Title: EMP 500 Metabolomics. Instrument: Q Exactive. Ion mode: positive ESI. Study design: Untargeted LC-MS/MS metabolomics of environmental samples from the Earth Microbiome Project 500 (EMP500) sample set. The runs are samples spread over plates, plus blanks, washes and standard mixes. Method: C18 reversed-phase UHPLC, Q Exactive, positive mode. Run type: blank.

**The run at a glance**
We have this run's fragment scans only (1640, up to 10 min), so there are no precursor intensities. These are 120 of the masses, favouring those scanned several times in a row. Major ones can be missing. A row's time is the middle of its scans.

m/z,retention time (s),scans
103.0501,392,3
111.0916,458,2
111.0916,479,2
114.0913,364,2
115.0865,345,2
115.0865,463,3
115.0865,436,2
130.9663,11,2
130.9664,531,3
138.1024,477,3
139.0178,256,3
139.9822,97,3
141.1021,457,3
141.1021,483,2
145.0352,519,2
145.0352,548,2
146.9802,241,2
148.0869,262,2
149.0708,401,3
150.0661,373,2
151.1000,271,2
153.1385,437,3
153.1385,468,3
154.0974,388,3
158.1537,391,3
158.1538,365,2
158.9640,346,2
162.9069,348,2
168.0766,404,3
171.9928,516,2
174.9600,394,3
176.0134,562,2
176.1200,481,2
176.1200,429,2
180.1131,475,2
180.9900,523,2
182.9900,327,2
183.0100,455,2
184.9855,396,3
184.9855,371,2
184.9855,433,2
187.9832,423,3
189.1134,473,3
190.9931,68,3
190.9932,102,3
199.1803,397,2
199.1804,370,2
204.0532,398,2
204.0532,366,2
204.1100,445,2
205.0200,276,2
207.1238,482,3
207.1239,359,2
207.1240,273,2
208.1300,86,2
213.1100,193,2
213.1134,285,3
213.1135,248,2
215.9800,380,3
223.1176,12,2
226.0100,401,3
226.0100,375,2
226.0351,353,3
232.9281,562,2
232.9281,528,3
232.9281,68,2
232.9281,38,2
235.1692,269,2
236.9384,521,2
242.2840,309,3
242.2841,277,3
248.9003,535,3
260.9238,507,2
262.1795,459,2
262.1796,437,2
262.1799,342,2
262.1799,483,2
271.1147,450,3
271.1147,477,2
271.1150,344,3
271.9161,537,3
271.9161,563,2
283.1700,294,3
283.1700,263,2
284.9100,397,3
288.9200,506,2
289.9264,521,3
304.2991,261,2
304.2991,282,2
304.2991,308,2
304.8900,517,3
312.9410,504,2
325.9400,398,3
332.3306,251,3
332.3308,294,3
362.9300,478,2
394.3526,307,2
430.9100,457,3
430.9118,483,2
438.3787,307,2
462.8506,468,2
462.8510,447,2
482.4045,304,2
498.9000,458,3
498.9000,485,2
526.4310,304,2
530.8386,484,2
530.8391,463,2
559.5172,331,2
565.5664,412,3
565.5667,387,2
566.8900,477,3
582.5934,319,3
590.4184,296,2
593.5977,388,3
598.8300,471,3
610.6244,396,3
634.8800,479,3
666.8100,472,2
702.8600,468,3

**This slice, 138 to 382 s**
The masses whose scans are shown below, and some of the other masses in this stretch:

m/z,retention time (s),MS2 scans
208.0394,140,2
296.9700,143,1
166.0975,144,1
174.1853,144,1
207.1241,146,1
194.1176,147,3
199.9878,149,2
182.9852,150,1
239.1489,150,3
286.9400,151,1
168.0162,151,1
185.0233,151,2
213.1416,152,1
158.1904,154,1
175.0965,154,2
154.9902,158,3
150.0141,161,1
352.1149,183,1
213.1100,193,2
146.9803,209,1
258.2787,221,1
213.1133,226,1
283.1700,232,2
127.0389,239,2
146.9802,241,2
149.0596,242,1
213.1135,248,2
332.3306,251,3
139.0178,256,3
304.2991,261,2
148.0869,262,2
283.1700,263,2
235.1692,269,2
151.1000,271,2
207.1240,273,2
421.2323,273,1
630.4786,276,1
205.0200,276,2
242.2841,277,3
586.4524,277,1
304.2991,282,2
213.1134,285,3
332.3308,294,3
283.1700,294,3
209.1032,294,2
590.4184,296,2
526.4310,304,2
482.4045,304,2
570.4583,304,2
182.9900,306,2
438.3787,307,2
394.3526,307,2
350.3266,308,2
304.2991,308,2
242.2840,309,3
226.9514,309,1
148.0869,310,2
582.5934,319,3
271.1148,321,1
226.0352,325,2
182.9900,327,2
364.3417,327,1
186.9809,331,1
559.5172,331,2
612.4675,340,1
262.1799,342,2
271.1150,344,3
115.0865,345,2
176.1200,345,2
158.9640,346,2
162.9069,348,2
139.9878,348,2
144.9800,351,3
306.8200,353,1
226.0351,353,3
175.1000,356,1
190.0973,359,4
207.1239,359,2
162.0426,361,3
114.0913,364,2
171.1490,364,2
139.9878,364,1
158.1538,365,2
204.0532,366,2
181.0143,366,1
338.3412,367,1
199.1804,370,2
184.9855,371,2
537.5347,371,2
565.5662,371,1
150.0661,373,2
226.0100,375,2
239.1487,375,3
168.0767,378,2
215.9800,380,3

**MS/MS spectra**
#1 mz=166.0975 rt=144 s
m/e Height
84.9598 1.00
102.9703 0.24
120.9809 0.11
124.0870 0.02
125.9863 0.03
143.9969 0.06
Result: Best ion formula, uncertain: C8H12N3O+. The call may need more than this one scan. Much of the strong signal is not assigned to this ion.

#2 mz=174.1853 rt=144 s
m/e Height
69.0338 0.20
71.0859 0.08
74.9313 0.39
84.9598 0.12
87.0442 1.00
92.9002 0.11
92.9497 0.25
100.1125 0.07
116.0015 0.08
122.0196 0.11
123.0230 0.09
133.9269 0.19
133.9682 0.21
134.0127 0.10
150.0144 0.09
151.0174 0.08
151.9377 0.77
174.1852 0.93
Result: Best ion formula, uncertain: C10H24NO+. Much of the strong signal is not assigned to this ion.

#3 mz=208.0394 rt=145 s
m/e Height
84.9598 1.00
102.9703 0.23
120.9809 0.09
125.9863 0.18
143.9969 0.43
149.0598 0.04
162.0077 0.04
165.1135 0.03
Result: Probably not a sample metabolite as such: calcium adduct ion, CaC7H10N3O2+.

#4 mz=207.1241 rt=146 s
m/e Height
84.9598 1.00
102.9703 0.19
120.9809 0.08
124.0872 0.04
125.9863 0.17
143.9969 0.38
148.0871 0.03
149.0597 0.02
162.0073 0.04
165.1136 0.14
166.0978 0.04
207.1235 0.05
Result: Best ion formula, uncertain: C10H15N4O+. The call may need more than this one scan. Much of the strong signal is not assigned to this ion.

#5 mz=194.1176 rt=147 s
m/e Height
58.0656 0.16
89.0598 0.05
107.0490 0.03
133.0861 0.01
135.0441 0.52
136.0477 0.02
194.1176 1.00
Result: C11H16NO2+; most likely C11H16NO2 as [M]+. No structure assigned.
Annotated peaks:
58.0656 = C3H8N+
107.0490 = C7H7O+ (C4H9NO lost)
135.0441 = C8H7O2+ (C3H9N lost)
194.1176 = precursor
Structure candidates for C11H16NO2 [M]+, most likely first:
(4-carboxyphenyl)methyl-trimethylazanium, C[N+](C)(C)Cc1ccc(C(=O)O)cc1, p=57%
(3-carboxyphenyl)methyl-trimethylazanium, C[N+](C)(C)Cc1cccc(C(=O)O)c1, p=6%
none of these, p=37%

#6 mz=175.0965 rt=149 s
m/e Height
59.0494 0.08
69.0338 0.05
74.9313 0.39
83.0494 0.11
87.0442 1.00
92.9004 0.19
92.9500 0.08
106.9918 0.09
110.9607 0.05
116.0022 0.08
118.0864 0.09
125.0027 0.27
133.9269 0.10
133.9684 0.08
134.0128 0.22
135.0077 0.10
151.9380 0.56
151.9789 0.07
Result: The ion is C8H15O4+. This scan alone may not settle the call. Much of the strong signal is not assigned to this ion.

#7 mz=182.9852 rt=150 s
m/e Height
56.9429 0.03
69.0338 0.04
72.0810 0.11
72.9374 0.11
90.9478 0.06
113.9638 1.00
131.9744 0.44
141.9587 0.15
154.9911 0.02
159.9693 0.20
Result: Reads as inorganic or metal-containing ion.

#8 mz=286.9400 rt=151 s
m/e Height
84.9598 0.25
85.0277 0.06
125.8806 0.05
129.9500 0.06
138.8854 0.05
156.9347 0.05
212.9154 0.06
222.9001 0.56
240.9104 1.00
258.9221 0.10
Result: Reads as inorganic or metal-containing ion.

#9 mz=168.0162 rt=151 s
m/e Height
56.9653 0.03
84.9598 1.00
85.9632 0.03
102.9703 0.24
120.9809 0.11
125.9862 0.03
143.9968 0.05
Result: Reads as inorganic or metal-containing ion.

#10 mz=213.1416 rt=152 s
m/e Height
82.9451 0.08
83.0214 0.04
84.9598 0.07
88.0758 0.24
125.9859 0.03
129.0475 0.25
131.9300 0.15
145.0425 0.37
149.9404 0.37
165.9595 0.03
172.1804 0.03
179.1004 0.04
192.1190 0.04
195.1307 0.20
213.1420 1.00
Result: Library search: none. Formula: undetermined. Mass differences fit H2O to 195.1307.

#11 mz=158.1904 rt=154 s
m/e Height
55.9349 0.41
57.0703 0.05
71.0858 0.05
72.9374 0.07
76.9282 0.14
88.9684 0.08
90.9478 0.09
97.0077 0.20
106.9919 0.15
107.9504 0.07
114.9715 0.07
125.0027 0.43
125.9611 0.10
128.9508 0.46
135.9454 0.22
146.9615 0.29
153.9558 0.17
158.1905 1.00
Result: Best ion formula, uncertain: C10H24N+. The call may need more than this one scan. Much of the strong signal is not assigned to this ion.

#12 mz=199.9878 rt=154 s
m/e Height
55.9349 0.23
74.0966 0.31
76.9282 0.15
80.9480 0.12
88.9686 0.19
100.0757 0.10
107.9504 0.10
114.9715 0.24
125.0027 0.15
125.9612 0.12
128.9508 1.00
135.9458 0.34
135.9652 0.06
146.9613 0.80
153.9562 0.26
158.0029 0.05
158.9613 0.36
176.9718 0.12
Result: Reads as inorganic or metal-containing ion.

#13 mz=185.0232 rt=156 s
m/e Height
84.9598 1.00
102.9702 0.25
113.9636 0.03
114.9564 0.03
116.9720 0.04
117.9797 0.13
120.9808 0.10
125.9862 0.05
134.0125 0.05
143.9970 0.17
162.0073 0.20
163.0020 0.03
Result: Probably not a sample metabolite as such: calcium adduct ion, CaC5H9N2O3+.

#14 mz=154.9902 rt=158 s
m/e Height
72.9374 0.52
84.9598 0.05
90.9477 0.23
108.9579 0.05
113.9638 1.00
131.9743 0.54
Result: Reads as inorganic or metal-containing ion.

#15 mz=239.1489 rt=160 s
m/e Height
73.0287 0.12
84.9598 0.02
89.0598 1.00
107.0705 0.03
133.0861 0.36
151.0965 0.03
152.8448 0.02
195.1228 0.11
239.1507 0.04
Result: [M+H]+ of C10H22O6, probably pentaethylene glycol, OCCOCCOCCOCCOCCO. Likely class: Organooxygen compounds.
Annotated peaks:
73.0287 = C3H5O2+
89.0598 = C4H9O2+ (*CCOCCO)
133.0861 = C6H13O3+ (*CCOCCOCCO)
195.1228 = C8H19O5+ (C2H4O lost)
239.1507 = precursor
Structure candidates for C10H22O6 [M+H]+, most likely first:
pentaethylene glycol, OCCOCCOCCOCCOCCO, p=87%
none of these, p=13%

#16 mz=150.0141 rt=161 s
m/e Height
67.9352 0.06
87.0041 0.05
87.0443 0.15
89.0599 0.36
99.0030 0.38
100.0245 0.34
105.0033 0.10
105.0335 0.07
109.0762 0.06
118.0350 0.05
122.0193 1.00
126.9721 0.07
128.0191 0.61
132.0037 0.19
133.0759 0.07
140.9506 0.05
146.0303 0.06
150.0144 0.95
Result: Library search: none. Formula: undetermined. Mass differences fit H2O to 132.0037, CO to 122.0193.

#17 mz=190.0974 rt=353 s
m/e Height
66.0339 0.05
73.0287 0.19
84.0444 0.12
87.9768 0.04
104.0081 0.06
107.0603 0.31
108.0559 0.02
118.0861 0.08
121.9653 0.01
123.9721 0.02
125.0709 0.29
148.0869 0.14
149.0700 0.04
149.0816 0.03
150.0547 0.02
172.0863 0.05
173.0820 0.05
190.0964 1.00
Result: C10H12N3O+; most likely C10H11N3O as [M+H]+. No structure assigned.
Annotated peaks:
66.0339 = C4H4N+
84.0444 = C4H6NO+
107.0603 = C6H7N2+ (C4H5NO lost)
108.0559 = C5H6N3+ (C5H6O lost)
125.0709 = C6H9N2O+ (C4H3N lost)
148.0869 = C8H10N3+ (C2H2O lost)
149.0700 = C8H9N2O+ (C2H3N lost)
172.0863 = C10H10N3+ (H2O lost)
190.0964 = precursor
Structure candidates for C10H11N3O [M+H]+, most likely first:
Cc1cc(C)n2c(=O)cc(C)nc2n1 (in silico), p=12%
none of these, p=88%

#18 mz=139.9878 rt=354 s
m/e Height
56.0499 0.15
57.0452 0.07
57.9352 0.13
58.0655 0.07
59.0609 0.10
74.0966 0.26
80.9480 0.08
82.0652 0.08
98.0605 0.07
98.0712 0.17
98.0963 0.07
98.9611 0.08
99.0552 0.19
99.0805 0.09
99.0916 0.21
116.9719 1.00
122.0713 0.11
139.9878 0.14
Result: Probably not a sample metabolite as such: nickel adduct ion, NiC4H6N2+.

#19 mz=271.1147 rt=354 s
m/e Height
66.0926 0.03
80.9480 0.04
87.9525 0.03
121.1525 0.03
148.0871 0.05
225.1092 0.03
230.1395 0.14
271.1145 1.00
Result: Reads as inorganic or metal-containing ion. This scan alone may not settle the call.

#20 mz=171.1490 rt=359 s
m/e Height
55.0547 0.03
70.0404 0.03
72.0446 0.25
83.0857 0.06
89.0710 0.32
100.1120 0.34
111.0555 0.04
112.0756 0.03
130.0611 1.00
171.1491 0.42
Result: C9H19N2O+; most likely C9H18N2O as [M+H]+. No structure assigned.

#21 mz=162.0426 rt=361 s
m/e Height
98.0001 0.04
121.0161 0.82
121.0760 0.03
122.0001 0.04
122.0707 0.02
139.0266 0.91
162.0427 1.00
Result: Probably not a sample metabolite as such: calcium adduct ion, CaC2H10N4O2+.

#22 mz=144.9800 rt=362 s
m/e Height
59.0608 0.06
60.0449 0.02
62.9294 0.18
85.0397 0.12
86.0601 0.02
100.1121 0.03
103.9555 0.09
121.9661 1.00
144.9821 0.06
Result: Reads as inorganic or metal-containing ion. This scan alone may not settle the call.

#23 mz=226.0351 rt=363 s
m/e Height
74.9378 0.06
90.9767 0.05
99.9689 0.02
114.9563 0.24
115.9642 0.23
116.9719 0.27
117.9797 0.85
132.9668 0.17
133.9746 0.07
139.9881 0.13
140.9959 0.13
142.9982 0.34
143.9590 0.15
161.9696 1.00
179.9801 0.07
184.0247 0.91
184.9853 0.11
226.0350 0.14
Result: Reads as inorganic or metal-containing ion. This scan alone may not settle the call.

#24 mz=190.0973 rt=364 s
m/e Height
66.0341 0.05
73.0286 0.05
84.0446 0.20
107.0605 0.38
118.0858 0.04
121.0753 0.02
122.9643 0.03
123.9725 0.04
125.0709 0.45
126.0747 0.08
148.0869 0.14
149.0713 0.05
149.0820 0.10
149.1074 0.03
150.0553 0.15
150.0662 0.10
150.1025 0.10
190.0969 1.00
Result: C10H12N3O+; most likely C10H11N3O as [M+H]+. No structure assigned.
Annotated peaks:
66.0341 = C4H4N+
84.0446 = C4H6NO+
107.0605 = C6H7N2+ (C4H5NO lost)
121.0753 = C7H9N2+ (C3H3NO lost)
125.0709 = C6H9N2O+ (C4H3N lost)
148.0869 = C8H10N3+ (C2H2O lost)
149.0713 = C8H9N2O+ (C2H3N lost)
150.0662 = C7H8N3O+ (C3H4 lost)
190.0969 = precursor
Structure candidates for C10H11N3O [M+H]+, most likely first:
Cc1cc(C)n2c(=O)cc(C)nc2n1 (in silico), p=22%
none of these, p=78%

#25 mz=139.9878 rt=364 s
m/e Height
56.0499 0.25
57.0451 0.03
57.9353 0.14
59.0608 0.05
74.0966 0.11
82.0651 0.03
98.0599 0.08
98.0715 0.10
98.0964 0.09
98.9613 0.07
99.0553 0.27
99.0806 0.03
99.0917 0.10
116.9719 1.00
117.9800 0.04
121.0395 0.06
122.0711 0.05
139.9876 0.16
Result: Probably not a sample metabolite as such: nickel adduct ion, NiC4H6N2+.

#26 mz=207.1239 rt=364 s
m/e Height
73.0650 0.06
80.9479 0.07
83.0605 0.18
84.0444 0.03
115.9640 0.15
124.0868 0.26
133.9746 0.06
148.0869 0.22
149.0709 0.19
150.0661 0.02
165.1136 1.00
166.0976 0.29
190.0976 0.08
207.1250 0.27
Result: C10H15N4O+; most likely C10H14N4O as [M+H]+. No structure assigned.
Annotated peaks:
73.0650 = C4H9O+
83.0605 = C4H7N2+
124.0868 = C6H10N3+ (C4H5NO lost)
148.0869 = C8H10N3+ (C2H5NO lost)
149.0709 = C8H9N2O+ (C2H6N2 lost)
165.1136 = C8H13N4+ (C2H2O lost)
166.0976 = C8H12N3O+ (C2H3N lost)
190.0976 = C10H12N3O+ (NH3 lost)
207.1250 = precursor

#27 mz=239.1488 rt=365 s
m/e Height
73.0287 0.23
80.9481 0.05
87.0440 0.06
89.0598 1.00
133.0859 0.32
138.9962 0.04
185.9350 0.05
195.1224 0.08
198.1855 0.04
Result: [M+H]+ of C10H22O6, probably pentaethylene glycol, OCCOCCOCCOCCOCCO. Likely class: Organooxygen compounds.
Annotated peaks:
73.0287 = C3H5O2+
87.0440 = C4H7O2+
89.0598 = C4H9O2+ (*CCOCCO)
133.0859 = C6H13O3+ (*CCOCCOCCO)
195.1224 = C8H19O5+ (C2H4O lost)
Structure candidates for C10H22O6 [M+H]+, most likely first:
pentaethylene glycol, OCCOCCOCCOCCOCCO, p=87%
none of these, p=13%

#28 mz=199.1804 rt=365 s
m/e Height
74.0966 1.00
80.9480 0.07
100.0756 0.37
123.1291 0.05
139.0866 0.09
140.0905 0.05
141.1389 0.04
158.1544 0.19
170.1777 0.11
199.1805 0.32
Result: C11H23N2O+; most likely C11H22N2O as [M+H]+. No structure assigned.
Annotated peaks:
74.0966 = C4H12N+
100.0756 = C5H10NO+ (C6H13N lost)
141.1389 = C8H17N2+ (C3H6O lost)
158.1544 = C9H20NO+ (C2H3N lost)
199.1805 = precursor
Structure candidates for C11H22N2O [M+H]+, most likely first:
3-cyclohexyl-1,1-diethylurea, CCN(CC)C(=O)NC1CCCCC1, p=36%
none of these, p=64%

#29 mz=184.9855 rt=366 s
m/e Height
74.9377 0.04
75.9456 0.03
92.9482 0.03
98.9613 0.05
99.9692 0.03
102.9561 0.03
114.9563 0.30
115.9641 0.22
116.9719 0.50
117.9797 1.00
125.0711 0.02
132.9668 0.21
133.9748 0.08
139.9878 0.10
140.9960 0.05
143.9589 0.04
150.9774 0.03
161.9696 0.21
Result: Reads as inorganic or metal-containing ion.

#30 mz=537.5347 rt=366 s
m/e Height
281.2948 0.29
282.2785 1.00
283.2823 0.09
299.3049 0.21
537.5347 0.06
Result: Tentatively N-[2-(hexadecanoylamino)ethyl]hexadecanamide, CCCCCCCCCCCCCCCC(=O)NCCNC(=O)CCCCCCCCCCCCCCC or a related isomer (C34H68N2O2, [M+H]+). Likely class: Fatty Acyls.
Annotated peaks:
281.2948 = C18H37N2+
282.2785 = C18H36NO+
299.3049 = C18H39N2O+
537.5347 = precursor

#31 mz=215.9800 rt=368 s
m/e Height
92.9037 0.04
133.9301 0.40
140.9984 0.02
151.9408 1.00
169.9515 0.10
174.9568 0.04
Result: Reads as inorganic or metal-containing ion.

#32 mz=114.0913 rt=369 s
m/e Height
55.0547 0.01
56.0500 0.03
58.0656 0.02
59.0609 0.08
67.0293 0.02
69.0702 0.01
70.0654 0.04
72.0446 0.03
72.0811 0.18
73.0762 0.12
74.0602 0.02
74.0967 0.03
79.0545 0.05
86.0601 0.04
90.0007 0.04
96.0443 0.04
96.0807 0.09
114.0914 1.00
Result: C6H12NO+; most likely C6H11NO as [M+H]+. No structure assigned.
Annotated peaks:
55.0547 = C4H7+ (C2H5NO lost)
56.0500 = C3H6N+ (C3H6O lost)
58.0656 = C3H8N+ (C3H4O lost)
69.0702 = C5H9+ (CH3NO lost)
70.0654 = C4H8N+ (C2H4O lost)
72.0446 = C3H6NO+ (C3H6 lost)
72.0811 = C4H10N+ (C2H2O lost)
74.0602 = C3H8NO+ (C3H4 lost)
79.0545 = C6H7+ (H2O + NH3 lost)
86.0601 = C4H8NO+ (C2H4 lost)
96.0807 = C6H10N+ (H2O lost)
114.0914 = precursor
Structure candidates for C6H11NO [M+H]+, most likely first:
Caprolactam, OC1=NCCCCC1, p=22%
3-iminohexan-2-one, CCCC(=N)C(C)=O, p=7%
4-iminohexan-2-one, CCC(=N)CC(C)=O, p=4%
none of these, p=67%

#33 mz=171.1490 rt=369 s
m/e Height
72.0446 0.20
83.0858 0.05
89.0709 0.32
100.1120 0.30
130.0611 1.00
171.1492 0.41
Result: C9H19N2O+; most likely C9H18N2O as [M+H]+. No structure assigned.

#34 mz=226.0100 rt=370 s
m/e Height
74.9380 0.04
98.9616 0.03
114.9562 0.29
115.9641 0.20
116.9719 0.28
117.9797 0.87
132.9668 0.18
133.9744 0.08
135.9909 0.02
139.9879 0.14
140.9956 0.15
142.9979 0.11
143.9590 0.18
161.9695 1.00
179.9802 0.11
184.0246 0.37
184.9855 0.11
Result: Reads as inorganic or metal-containing ion.

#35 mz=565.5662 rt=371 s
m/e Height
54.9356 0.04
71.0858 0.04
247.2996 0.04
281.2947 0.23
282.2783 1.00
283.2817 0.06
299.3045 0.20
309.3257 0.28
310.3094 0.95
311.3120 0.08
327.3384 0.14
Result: [M+H]+ of C36H72N2O2; probably N-[2-(hexadecanoylamino)ethyl]octadecanamide, CCCCCCCCCCCCCCCCCC(=O)NCCNC(=O)CCCCCCCCCCCCCCC or a near isomer. Likely class: Fatty Acyls.
Annotated peaks:
281.2947 = C18H37N2+
282.2783 = C18H36NO+
299.3045 = C18H39N2O+
309.3257 = C20H41N2+
310.3094 = C20H40NO+
327.3384 = C20H43N2O+

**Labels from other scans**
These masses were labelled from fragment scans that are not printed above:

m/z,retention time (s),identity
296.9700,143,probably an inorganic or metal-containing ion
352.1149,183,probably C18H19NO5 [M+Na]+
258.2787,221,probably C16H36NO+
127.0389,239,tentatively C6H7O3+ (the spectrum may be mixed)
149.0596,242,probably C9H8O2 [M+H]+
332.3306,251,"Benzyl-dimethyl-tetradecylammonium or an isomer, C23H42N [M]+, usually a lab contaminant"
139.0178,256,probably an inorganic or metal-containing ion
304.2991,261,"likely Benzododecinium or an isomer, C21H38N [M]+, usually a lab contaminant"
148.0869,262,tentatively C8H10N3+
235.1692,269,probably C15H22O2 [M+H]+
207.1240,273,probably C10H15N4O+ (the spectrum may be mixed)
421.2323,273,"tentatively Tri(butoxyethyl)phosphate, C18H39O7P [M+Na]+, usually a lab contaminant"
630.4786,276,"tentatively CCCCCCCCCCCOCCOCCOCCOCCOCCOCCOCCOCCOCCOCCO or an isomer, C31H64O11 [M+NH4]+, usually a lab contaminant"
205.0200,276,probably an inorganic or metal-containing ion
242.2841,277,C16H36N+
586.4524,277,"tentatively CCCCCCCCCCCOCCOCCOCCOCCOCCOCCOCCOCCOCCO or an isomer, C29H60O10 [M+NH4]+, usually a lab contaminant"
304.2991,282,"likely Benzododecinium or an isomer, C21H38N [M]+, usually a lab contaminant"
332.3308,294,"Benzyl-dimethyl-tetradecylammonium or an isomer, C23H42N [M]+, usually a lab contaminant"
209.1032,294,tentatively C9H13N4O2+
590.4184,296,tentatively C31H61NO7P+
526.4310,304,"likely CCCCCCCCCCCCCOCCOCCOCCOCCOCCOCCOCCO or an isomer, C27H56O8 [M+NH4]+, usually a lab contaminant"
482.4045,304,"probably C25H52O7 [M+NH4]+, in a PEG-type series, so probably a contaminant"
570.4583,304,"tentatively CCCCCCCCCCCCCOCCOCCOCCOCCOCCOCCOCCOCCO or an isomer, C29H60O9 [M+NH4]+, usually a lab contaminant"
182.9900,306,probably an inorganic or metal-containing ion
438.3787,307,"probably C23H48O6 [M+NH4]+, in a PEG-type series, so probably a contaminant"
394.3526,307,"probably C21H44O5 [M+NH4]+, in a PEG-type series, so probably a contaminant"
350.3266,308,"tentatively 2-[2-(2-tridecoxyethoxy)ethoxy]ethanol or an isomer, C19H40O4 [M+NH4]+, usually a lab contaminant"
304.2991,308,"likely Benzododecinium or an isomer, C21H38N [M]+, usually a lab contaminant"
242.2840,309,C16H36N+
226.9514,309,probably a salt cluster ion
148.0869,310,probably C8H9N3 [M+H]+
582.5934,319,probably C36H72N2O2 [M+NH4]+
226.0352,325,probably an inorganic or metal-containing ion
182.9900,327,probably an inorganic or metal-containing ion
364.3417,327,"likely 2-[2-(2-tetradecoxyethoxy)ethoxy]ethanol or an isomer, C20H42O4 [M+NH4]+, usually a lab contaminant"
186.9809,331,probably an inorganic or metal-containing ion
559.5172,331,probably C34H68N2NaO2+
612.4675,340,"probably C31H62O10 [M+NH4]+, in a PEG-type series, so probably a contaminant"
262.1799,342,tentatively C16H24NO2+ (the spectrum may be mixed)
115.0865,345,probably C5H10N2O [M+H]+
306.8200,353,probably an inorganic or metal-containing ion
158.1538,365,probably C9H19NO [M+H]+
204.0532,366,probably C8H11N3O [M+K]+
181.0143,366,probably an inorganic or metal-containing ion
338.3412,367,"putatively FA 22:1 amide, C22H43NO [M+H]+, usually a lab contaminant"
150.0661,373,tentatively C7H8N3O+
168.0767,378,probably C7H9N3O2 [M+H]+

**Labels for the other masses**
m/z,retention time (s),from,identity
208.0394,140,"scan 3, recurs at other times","probably a calcium adduct ion (perhaps background, or a peak's tail)"
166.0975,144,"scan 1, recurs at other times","tentatively C8H12N3O+ (the spectrum may be mixed) (perhaps background, or a peak's tail)"
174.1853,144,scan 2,tentatively C10H24NO+ (the spectrum may be mixed)
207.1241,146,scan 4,tentatively C10H15N4O+ (the spectrum may be mixed)
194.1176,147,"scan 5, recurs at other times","probably C11H16NO2 [M]+ (perhaps background, or a peak's tail)"
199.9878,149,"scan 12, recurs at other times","probably an inorganic or metal-containing ion (perhaps background, or a peak's tail)"
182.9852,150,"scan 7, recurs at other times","probably an inorganic or metal-containing ion (perhaps background, or a peak's tail)"
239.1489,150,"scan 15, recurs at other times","likely pentaethylene glycol, C10H22O6 [M+H]+, usually a lab contaminant (perhaps background, or a peak's tail)"
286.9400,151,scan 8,probably an inorganic or metal-containing ion
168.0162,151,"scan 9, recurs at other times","probably an inorganic or metal-containing ion (perhaps background, or a peak's tail)"
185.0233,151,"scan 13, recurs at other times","probably a calcium adduct ion (perhaps background, or a peak's tail)"
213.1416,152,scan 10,not assigned
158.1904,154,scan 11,tentatively C10H24N+ (the spectrum may be mixed)
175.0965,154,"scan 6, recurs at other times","probably C8H15O4+ (the spectrum may be mixed) (perhaps background, or a peak's tail)"
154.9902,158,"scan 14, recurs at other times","probably an inorganic or metal-containing ion (perhaps background, or a peak's tail)"
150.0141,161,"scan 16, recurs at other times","not assigned (perhaps background, or a peak's tail)"
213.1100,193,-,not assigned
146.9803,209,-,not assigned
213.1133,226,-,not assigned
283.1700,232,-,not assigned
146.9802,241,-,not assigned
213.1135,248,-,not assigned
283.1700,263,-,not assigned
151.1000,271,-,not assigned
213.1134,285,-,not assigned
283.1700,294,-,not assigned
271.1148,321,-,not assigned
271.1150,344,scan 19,probably an inorganic or metal-containing ion
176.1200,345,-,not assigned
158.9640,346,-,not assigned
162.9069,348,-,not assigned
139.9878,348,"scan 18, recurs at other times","probably a nickel adduct ion (perhaps background, or a peak's tail)"
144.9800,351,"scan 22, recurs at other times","probably an inorganic or metal-containing ion (perhaps background, or a peak's tail)"
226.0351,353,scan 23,probably an inorganic or metal-containing ion
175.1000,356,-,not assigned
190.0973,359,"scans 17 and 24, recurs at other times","probably C10H11N3O [M+H]+ (perhaps background, or a peak's tail)"
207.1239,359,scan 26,probably C10H14N4O [M+H]+
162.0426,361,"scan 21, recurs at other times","probably a calcium adduct ion (perhaps background, or a peak's tail)"
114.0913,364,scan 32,probably C6H11NO [M+H]+
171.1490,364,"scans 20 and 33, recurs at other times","probably C9H18N2O [M+H]+ (perhaps background, or a peak's tail)"
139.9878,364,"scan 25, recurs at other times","probably a nickel adduct ion (perhaps background, or a peak's tail)"
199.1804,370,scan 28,probably C11H22N2O [M+H]+
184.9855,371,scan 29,probably an inorganic or metal-containing ion
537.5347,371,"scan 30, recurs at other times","tentatively N-[2-(hexadecanoylamino)ethyl]hexadecanamide or an isomer, C34H68N2O2 [M+H]+, usually a lab contaminant (perhaps background, or a peak's tail)"
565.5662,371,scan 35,"likely N-[2-(hexadecanoylamino)ethyl]octadecanamide or an isomer, C36H72N2O2 [M+H]+, usually a lab contaminant"
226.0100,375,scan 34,probably an inorganic or metal-containing ion
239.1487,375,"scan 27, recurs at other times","likely pentaethylene glycol, C10H22O6 [M+H]+, usually a lab contaminant (perhaps background, or a peak's tail)"
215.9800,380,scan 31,probably an inorganic or metal-containing ion